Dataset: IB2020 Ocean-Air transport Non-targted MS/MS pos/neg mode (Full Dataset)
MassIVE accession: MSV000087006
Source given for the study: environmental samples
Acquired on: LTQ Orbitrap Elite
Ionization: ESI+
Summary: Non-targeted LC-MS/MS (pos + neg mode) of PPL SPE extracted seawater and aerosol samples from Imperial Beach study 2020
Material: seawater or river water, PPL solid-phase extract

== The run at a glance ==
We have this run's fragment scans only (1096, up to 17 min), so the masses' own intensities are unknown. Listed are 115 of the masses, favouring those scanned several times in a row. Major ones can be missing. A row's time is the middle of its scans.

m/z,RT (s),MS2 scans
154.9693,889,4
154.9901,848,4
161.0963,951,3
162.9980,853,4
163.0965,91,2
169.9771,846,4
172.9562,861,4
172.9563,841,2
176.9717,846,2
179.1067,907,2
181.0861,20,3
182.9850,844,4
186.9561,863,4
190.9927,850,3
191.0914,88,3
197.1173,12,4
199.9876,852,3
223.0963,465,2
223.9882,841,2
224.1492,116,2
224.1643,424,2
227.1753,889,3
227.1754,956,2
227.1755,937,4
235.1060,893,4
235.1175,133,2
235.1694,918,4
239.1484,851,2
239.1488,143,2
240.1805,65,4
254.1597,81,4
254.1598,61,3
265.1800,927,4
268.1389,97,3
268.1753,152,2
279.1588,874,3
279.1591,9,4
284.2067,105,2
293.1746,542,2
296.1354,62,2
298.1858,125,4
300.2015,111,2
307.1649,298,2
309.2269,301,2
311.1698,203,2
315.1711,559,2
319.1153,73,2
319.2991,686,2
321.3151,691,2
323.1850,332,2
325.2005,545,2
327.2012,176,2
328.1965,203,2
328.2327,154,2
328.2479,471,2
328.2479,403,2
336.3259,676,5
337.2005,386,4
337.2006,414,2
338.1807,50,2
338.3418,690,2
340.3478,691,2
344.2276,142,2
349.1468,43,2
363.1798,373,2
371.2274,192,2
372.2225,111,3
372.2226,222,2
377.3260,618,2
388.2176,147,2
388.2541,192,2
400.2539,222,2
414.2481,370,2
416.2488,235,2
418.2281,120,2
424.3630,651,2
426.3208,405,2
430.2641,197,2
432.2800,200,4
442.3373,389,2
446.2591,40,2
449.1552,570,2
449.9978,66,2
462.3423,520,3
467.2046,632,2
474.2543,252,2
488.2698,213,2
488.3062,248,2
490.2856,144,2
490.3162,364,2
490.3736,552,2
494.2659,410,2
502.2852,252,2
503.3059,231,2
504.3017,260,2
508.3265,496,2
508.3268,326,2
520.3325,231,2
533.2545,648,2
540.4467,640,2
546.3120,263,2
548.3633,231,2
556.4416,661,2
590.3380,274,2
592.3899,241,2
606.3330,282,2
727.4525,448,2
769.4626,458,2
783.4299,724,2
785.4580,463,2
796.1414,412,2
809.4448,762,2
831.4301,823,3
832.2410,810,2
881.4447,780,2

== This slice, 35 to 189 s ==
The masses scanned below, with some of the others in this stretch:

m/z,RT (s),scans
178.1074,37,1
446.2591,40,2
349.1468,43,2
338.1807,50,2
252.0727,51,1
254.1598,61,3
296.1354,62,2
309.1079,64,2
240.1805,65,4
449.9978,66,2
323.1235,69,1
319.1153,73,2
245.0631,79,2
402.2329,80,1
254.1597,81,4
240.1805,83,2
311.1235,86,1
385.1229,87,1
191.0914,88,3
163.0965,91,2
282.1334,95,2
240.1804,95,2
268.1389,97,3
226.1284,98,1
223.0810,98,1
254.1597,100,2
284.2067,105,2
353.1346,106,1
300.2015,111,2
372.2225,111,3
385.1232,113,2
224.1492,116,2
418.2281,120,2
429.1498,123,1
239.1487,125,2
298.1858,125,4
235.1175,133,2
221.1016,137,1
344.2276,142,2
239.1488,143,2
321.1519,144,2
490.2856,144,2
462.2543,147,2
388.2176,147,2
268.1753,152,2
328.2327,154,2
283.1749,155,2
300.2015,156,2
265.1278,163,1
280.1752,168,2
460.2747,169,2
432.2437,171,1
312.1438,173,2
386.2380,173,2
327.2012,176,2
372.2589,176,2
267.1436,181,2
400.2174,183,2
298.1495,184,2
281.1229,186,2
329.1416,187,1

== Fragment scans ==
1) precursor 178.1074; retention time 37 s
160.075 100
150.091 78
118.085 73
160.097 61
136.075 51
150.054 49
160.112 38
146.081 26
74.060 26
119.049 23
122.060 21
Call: Likely formula C7H15NO4 ([M+H]+, ion C7H16NO4+).

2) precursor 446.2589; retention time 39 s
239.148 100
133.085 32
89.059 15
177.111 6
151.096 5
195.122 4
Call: Ranked ion formulas (unconfirmed): C18H40NO11+, score 0.61. If right, neutral C18H36O11, [M+NH4]+. Assuming C18H40NO11+: assigned product ions: 239.148 C10H23O6+, 177.111 C8H17O4+, 151.096 C6H15O4+, 133.085 C6H13O3+, 89.059 C4H9O2+. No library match.

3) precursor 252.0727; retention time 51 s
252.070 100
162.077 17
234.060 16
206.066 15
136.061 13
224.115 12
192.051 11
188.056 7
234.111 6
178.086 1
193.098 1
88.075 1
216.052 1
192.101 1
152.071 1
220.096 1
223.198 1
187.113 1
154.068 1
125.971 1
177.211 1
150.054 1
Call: Tentatively 2-(9H-purin-6-ylamino)butanedioic acid, O=C(O)CC(Nc1ncnc2[nH]cnc12)C(=O)O (C9H9N5O4, [M+H]+). Confidence 0.67.
Structure candidates for C9H9N5O4 [M+H]+, most likely first:
2-(9H-purin-6-ylamino)butanedioic acid, O=C(O)CC(Nc1ncnc2[nH]cnc12)C(=O)O: 0.67
none of these: 0.33
Peak formulas, by exact mass:
136.061 C5H6N5+
162.077 C7H8N5+ (C2H2O4 lost)
188.056 C8H6N5O+ (CH2O2 + H2O lost)
192.051 C7H6N5O2+ (C2H4O2 lost)
206.066 C8H8N5O2+ (CH2O2 lost)
252.070 C9H10N5O4+ precursor

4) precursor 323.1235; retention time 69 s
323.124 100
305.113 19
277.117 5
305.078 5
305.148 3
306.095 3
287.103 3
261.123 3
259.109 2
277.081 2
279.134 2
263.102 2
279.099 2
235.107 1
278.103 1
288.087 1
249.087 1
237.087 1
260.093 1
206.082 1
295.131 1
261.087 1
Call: Losses from the precursor: CH2O2 to 277.117, C2H6O to 277.081. Ranked ion formulas (unconfirmed): C13H21ClN4NaO2+, score 0.14. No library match.

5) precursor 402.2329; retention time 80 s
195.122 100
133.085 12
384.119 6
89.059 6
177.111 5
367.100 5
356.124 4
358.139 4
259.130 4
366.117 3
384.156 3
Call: Fragments with one fitting formula: 133.085 C6H13O3+, 89.059 C4H9O2+. Ranked ion formulas (unconfirmed): C16H36NO10+, score 0.34. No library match.

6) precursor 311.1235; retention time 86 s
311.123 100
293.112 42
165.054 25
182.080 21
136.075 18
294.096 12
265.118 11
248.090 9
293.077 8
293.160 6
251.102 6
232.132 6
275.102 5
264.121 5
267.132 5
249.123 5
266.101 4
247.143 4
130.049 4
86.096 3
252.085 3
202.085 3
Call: Likely formula C14H18N2O6 ([M+H]+, ion C14H19N2O6+). Confidence 0.96. Likely class: Carboxylic acids and derivatives.
Structure candidates for C14H18N2O6 [M+H]+, most likely first:
NC(=O)CCC(NC(Cc1ccc(O)cc1)C(=O)O)C(=O)O: 0.21
Glutamyltyrosine, NC(CCC(=O)NC(Cc1ccc(O)cc1)C(=O)O)C(=O)O: 0.15
none of these: 0.64
Peak formulas, by exact mass:
86.096 C5H12N+
130.049 C5H8NO3+
136.075 C8H10NO+
165.054 C9H9O3+
182.080 C9H12NO3+
202.085 C12H12NO2+
248.090 C13H14NO4+ (CH5NO2 lost)
251.102 C12H15N2O4+ (C2H4O2 lost)
252.085 C12H14NO5+ (C2H5NO lost)
265.118 C13H17N2O4+ (CH2O2 lost)
266.101 C13H16NO5+ (CH3NO lost)
267.132 C13H19N2O4+ (CO2 lost)
275.102 C14H15N2O4+ (2 H2O lost)
293.112 C14H17N2O5+ (H2O lost)
294.096 C14H16NO6+ (NH3 lost)
311.123 C14H19N2O6+ precursor

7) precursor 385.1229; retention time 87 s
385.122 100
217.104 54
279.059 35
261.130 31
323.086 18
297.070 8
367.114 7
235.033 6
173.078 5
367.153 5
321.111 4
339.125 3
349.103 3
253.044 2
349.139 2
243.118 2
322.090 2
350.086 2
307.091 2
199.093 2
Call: Tentatively hexaethylene glycol monophosphate, O=P(O)(O)OCCOCCOCCOCCOCCOCCO or a related isomer (C12H27O10P, [M+Na]+). Confidence 0.51. Likely class: Organic phosphoric acids and derivatives.
Structure candidates for C12H27O10P [M+Na]+, most likely first:
hexaethylene glycol monophosphate, O=P(O)(O)OCCOCCOCCOCCOCCOCCO: 0.34
bis[2-[2-(2-hydroxyethoxy)ethoxy]ethyl] hydrogen phosphate, O=P(O)(OCCOCCOCCO)OCCOCCOCCO: 0.19
tris[2-(2-hydroxyethoxy)ethyl] phosphate, O=P(OCCOCCO)(OCCOCCO)OCCOCCO: 0.07
none of these: 0.40
Peak formulas, by exact mass:
173.078 C6H14NaO4+
217.104 C8H18NaO5+
235.033 C6H13NaO6P+
253.044 C6H15NaO7P+
261.130 C10H22NaO6+
279.059 C8H17NaO7P+
297.070 C8H19NaO8P+ (C4H8O2 lost)
323.086 C10H21NaO8P+ (C2H6O2 lost)
385.122 C12H27NaO10P+ precursor

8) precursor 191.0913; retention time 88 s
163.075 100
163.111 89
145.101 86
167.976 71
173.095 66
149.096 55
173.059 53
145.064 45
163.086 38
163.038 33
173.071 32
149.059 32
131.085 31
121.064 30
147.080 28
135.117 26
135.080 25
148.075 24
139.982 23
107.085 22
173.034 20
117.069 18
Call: Fragments with one fitting formula: 135.080 C9H11O+. Formula: undetermined. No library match.

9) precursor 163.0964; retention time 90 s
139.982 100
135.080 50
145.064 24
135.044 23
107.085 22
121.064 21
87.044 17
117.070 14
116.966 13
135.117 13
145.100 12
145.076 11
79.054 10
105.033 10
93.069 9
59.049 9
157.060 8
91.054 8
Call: Ion formula C7H15O4+; adduct and structure open. May be an in-source fragment.

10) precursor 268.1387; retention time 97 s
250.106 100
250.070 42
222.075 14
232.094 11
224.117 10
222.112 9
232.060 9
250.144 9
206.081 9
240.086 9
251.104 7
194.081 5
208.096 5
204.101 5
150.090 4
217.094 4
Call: Ion formula probably C10H22NO7+. The call may need more than this one scan.

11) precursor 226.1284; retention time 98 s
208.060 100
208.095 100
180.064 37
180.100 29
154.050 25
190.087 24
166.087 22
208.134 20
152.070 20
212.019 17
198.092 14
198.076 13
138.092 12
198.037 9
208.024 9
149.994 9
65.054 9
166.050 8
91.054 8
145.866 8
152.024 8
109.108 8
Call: Ion formula probably C8H20NO6+. Another ion of the same compound would help confirm this.

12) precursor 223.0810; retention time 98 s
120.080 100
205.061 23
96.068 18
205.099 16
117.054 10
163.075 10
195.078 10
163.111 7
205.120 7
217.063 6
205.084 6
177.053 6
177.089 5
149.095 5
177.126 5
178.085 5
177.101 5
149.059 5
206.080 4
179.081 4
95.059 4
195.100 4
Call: Fragments with one fitting formula: 149.095 C10H13O+, 117.054 C5H9O3+. Formula: undetermined. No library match.

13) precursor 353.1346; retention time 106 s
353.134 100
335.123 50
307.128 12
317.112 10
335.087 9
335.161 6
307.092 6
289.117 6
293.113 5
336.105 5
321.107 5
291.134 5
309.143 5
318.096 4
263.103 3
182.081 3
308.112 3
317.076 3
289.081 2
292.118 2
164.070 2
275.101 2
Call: Losses from the precursor: H2O to 335.123, 2 H2O to 317.112, CH2O2 to 307.128, C2H6O to 307.092. Formula: undetermined. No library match.

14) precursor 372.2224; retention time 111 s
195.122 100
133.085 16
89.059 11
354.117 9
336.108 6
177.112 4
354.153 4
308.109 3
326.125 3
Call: Likely formula C15H30O9 ([M+NH4]+, ion C15H34NO9+). Confidence 0.87.
Structure candidates for C15H30O9 [M+NH4]+, most likely first:
O=C(O)CCOCCOCCOCCOCCOCCOCCO: 0.11
O=COCCOCCOCCOCCOCCOCCOCCO (in silico): 0.06
none of these: 0.83
Peak formulas, by exact mass:
89.059 C4H9O2+
133.085 C6H13O3+
177.112 C8H17O4+
195.122 C8H19O5+

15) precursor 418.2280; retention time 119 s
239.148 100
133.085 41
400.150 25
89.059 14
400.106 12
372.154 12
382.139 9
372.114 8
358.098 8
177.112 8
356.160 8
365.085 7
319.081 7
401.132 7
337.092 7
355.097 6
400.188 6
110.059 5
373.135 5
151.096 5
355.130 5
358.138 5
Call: Fragments with one fitting formula: 151.096 C6H15O4+, 133.085 C6H13O3+, 110.059 C6H8NO+, 89.059 C4H9O2+. Possible markers: 133.085 (polyethylene glycol unit). Formula: undetermined. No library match.

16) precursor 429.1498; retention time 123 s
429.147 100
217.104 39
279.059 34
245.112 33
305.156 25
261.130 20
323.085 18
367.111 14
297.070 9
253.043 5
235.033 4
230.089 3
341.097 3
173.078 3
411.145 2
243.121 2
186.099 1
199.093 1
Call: Ion formula probably C14H31NaO11P+. Confidence 0.70.
Structure candidates for C14H31O11P [M+Na]+, most likely first:
O=P(O)(O)OCCOCCOCCOCCOCCOCCOCCO (in silico): 0.11
O=P(O)(OCCO)OCCOCCOCCOCCOCCOCCO (in silico): 0.05
none of these: 0.84
Peak formulas, by exact mass:
173.078 C6H14NaO4+
217.104 C8H18NaO5+
235.033 C6H13NaO6P+
243.121 C12H19O5+
253.043 C6H15NaO7P+
261.130 C10H22NaO6+
279.059 C8H17NaO7P+
297.070 C8H19NaO8P+
305.156 C12H26NaO7+
323.085 C10H21NaO8P+
341.097 C12H22O9P+
367.111 C12H25NaO9P+ (C2H6O2 lost)
429.147 C14H31NaO11P+ precursor

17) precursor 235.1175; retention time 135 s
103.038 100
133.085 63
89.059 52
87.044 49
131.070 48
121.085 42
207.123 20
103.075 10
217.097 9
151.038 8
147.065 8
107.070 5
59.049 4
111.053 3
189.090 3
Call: Losses from the precursor: CO to 207.123, C5H8O4 to 103.075, C6H10O4 to 89.059. Ranked ion formulas (unconfirmed): C10H19O6+, score 0.82. If right, neutral C10H18O6, [M+H]+. Assuming C10H19O6+: fragment formulas: 207.123 C9H19O5+, 151.038 C8H7O3+, 147.065 C6H11O4+, 133.085 C6H13O3+, 131.070 C6H11O3+, 121.085 C5H13O3+, 107.070 C4H11O3+, 103.075 C5H11O2+, 103.038 C4H7O3+, 89.059 C4H9O2+, 87.044 C4H7O2+, 59.049 C3H7O+. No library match.

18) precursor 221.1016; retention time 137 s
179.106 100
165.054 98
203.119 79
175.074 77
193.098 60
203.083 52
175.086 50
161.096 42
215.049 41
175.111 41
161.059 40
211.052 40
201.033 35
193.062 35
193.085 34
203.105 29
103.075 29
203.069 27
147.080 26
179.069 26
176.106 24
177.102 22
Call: Fragments with one fitting formula: 103.075 C5H11O2+. Formula: undetermined. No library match.

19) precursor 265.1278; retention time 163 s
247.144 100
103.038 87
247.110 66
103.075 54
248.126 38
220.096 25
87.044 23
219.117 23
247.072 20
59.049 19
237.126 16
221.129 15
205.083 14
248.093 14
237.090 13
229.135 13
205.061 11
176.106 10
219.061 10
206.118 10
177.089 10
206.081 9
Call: Losses from the precursor: C6H10O5 to 103.075. Fragments with one fitting formula: 103.075 C5H11O2+, 103.038 C4H7O3+, 87.044 C4H7O2+, 59.049 C3H7O+. Formula: undetermined. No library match.

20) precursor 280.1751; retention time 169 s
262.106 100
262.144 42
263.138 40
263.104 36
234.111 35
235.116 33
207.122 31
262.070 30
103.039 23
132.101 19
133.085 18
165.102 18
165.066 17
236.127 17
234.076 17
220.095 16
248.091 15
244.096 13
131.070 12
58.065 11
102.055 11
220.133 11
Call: Ion formula probably C12H26NO6+. The call may need more than this one scan.

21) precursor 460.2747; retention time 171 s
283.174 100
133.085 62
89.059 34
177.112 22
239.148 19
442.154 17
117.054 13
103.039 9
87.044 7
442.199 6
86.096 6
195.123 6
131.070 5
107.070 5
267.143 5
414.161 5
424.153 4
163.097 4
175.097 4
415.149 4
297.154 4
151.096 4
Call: Ion formula probably C19H42NO11+. Confidence 0.66.
Structure candidates for C19H38O11 [M+NH4]+, most likely first:
O=C(O)CCOCCOCCOCCOCCOCCOCCOCCOCCO: 0.12
OCCOCCOCCOCCOCCOCCOC1CC(CO)C(O)C(O)C1O (in silico): 0.05
none of these: 0.83
Peak formulas, by exact mass:
87.044 C4H7O2+
89.059 C4H9O2+
103.039 C4H7O3+
107.070 C4H11O3+
117.054 C5H9O3+
131.070 C6H11O3+
133.085 C6H13O3+
177.112 C8H17O4+
239.148 C10H23O6+
267.143 C11H23O7+
283.174 C12H27O7+

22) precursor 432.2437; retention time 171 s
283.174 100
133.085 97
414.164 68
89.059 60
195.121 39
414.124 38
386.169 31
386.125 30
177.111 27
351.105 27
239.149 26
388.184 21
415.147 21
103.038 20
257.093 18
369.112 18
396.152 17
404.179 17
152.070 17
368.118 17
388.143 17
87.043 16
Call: Fragments with one fitting formula: 152.070 C8H10NO2+, 133.085 C6H13O3+, 103.038 C4H7O3+, 89.059 C4H9O2+, 87.043 C4H7O2+. Possible markers: 133.085 (polyethylene glycol unit), 89.059 (polyethylene glycol unit). Formula: undetermined. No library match.

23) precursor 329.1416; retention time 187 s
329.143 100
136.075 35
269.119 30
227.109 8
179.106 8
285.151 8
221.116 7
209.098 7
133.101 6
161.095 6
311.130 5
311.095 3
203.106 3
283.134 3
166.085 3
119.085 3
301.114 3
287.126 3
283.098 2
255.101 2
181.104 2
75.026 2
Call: Losses from the precursor: H2O to 311.130, CO2 to 285.151, C2H4O2 to 269.119. Fragments with one fitting formula: 136.075 C8H10NO+, 133.101 C10H13+, 119.085 C9H11+. Possible markers: 136.075 (tyrosine immonium). Formula: undetermined. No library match.

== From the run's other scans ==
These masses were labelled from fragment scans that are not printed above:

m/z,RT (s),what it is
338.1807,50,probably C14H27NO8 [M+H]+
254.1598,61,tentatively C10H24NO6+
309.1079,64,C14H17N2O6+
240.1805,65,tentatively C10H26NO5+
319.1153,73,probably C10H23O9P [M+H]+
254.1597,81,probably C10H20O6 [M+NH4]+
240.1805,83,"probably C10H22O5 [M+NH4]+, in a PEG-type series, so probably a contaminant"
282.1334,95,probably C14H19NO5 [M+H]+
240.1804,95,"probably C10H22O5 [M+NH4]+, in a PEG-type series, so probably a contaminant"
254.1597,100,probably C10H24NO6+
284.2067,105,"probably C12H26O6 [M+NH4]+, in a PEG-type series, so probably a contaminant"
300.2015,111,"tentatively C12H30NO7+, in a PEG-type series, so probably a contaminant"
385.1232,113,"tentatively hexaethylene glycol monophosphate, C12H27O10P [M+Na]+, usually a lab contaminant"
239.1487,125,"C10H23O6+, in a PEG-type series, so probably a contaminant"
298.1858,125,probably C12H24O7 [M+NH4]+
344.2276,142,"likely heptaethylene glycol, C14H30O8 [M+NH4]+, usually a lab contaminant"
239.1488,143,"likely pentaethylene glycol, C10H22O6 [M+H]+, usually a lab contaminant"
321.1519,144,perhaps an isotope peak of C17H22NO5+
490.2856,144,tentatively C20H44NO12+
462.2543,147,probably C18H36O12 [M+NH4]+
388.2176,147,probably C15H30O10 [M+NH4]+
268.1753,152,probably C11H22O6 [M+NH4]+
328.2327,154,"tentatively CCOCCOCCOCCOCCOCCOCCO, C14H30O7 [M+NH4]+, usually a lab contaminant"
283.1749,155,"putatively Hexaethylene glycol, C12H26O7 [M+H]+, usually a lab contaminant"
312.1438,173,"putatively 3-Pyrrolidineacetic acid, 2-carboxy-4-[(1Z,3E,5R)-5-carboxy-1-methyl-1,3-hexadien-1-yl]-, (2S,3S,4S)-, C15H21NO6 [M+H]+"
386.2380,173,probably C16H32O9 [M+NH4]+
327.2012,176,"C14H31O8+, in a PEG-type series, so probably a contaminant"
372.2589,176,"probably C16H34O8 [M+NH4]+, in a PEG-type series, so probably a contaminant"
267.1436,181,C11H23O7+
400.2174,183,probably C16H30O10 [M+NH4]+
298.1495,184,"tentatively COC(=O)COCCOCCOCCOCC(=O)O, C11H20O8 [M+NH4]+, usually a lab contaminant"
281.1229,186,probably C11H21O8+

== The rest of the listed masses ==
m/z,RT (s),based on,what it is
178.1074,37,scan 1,probably C7H15NO4 [M+H]+
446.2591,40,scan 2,no label
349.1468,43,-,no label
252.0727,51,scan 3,"tentatively 2-(9H-purin-6-ylamino)butanedioic acid, C9H9N5O4 [M+H]+"
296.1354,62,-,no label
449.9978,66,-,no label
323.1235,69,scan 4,no label
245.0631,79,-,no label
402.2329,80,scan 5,no label
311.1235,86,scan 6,probably C14H18N2O6 [M+H]+
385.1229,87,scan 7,"tentatively hexaethylene glycol monophosphate or an isomer, C12H27O10P [M+Na]+, usually a lab contaminant"
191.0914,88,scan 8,no label
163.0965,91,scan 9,probably C7H15O4+
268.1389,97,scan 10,tentatively C10H22NO7+
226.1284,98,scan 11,tentatively C8H20NO6+
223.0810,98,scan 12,no label
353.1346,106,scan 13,no label
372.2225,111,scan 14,probably C15H30O9 [M+NH4]+
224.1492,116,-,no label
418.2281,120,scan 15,no label
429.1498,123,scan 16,tentatively C14H31NaO11P+
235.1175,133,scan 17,no label
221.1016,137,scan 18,no label
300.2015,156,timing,"probably [M+NH4]+ of the molecule that gives 283.1749 (putatively Hexaethylene glycol), usually a lab contaminant"
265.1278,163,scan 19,no label
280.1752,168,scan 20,tentatively C12H26NO6+
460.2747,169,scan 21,tentatively C19H42NO11+
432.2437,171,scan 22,no label
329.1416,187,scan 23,no label

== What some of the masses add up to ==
- At 155 s, 2 masses probably come from one molecule, putatively Hexaethylene glycol (C12H26O7), usually a lab contaminant: 283.1749 [M+H]+ and 300.2015 [M+NH4]+.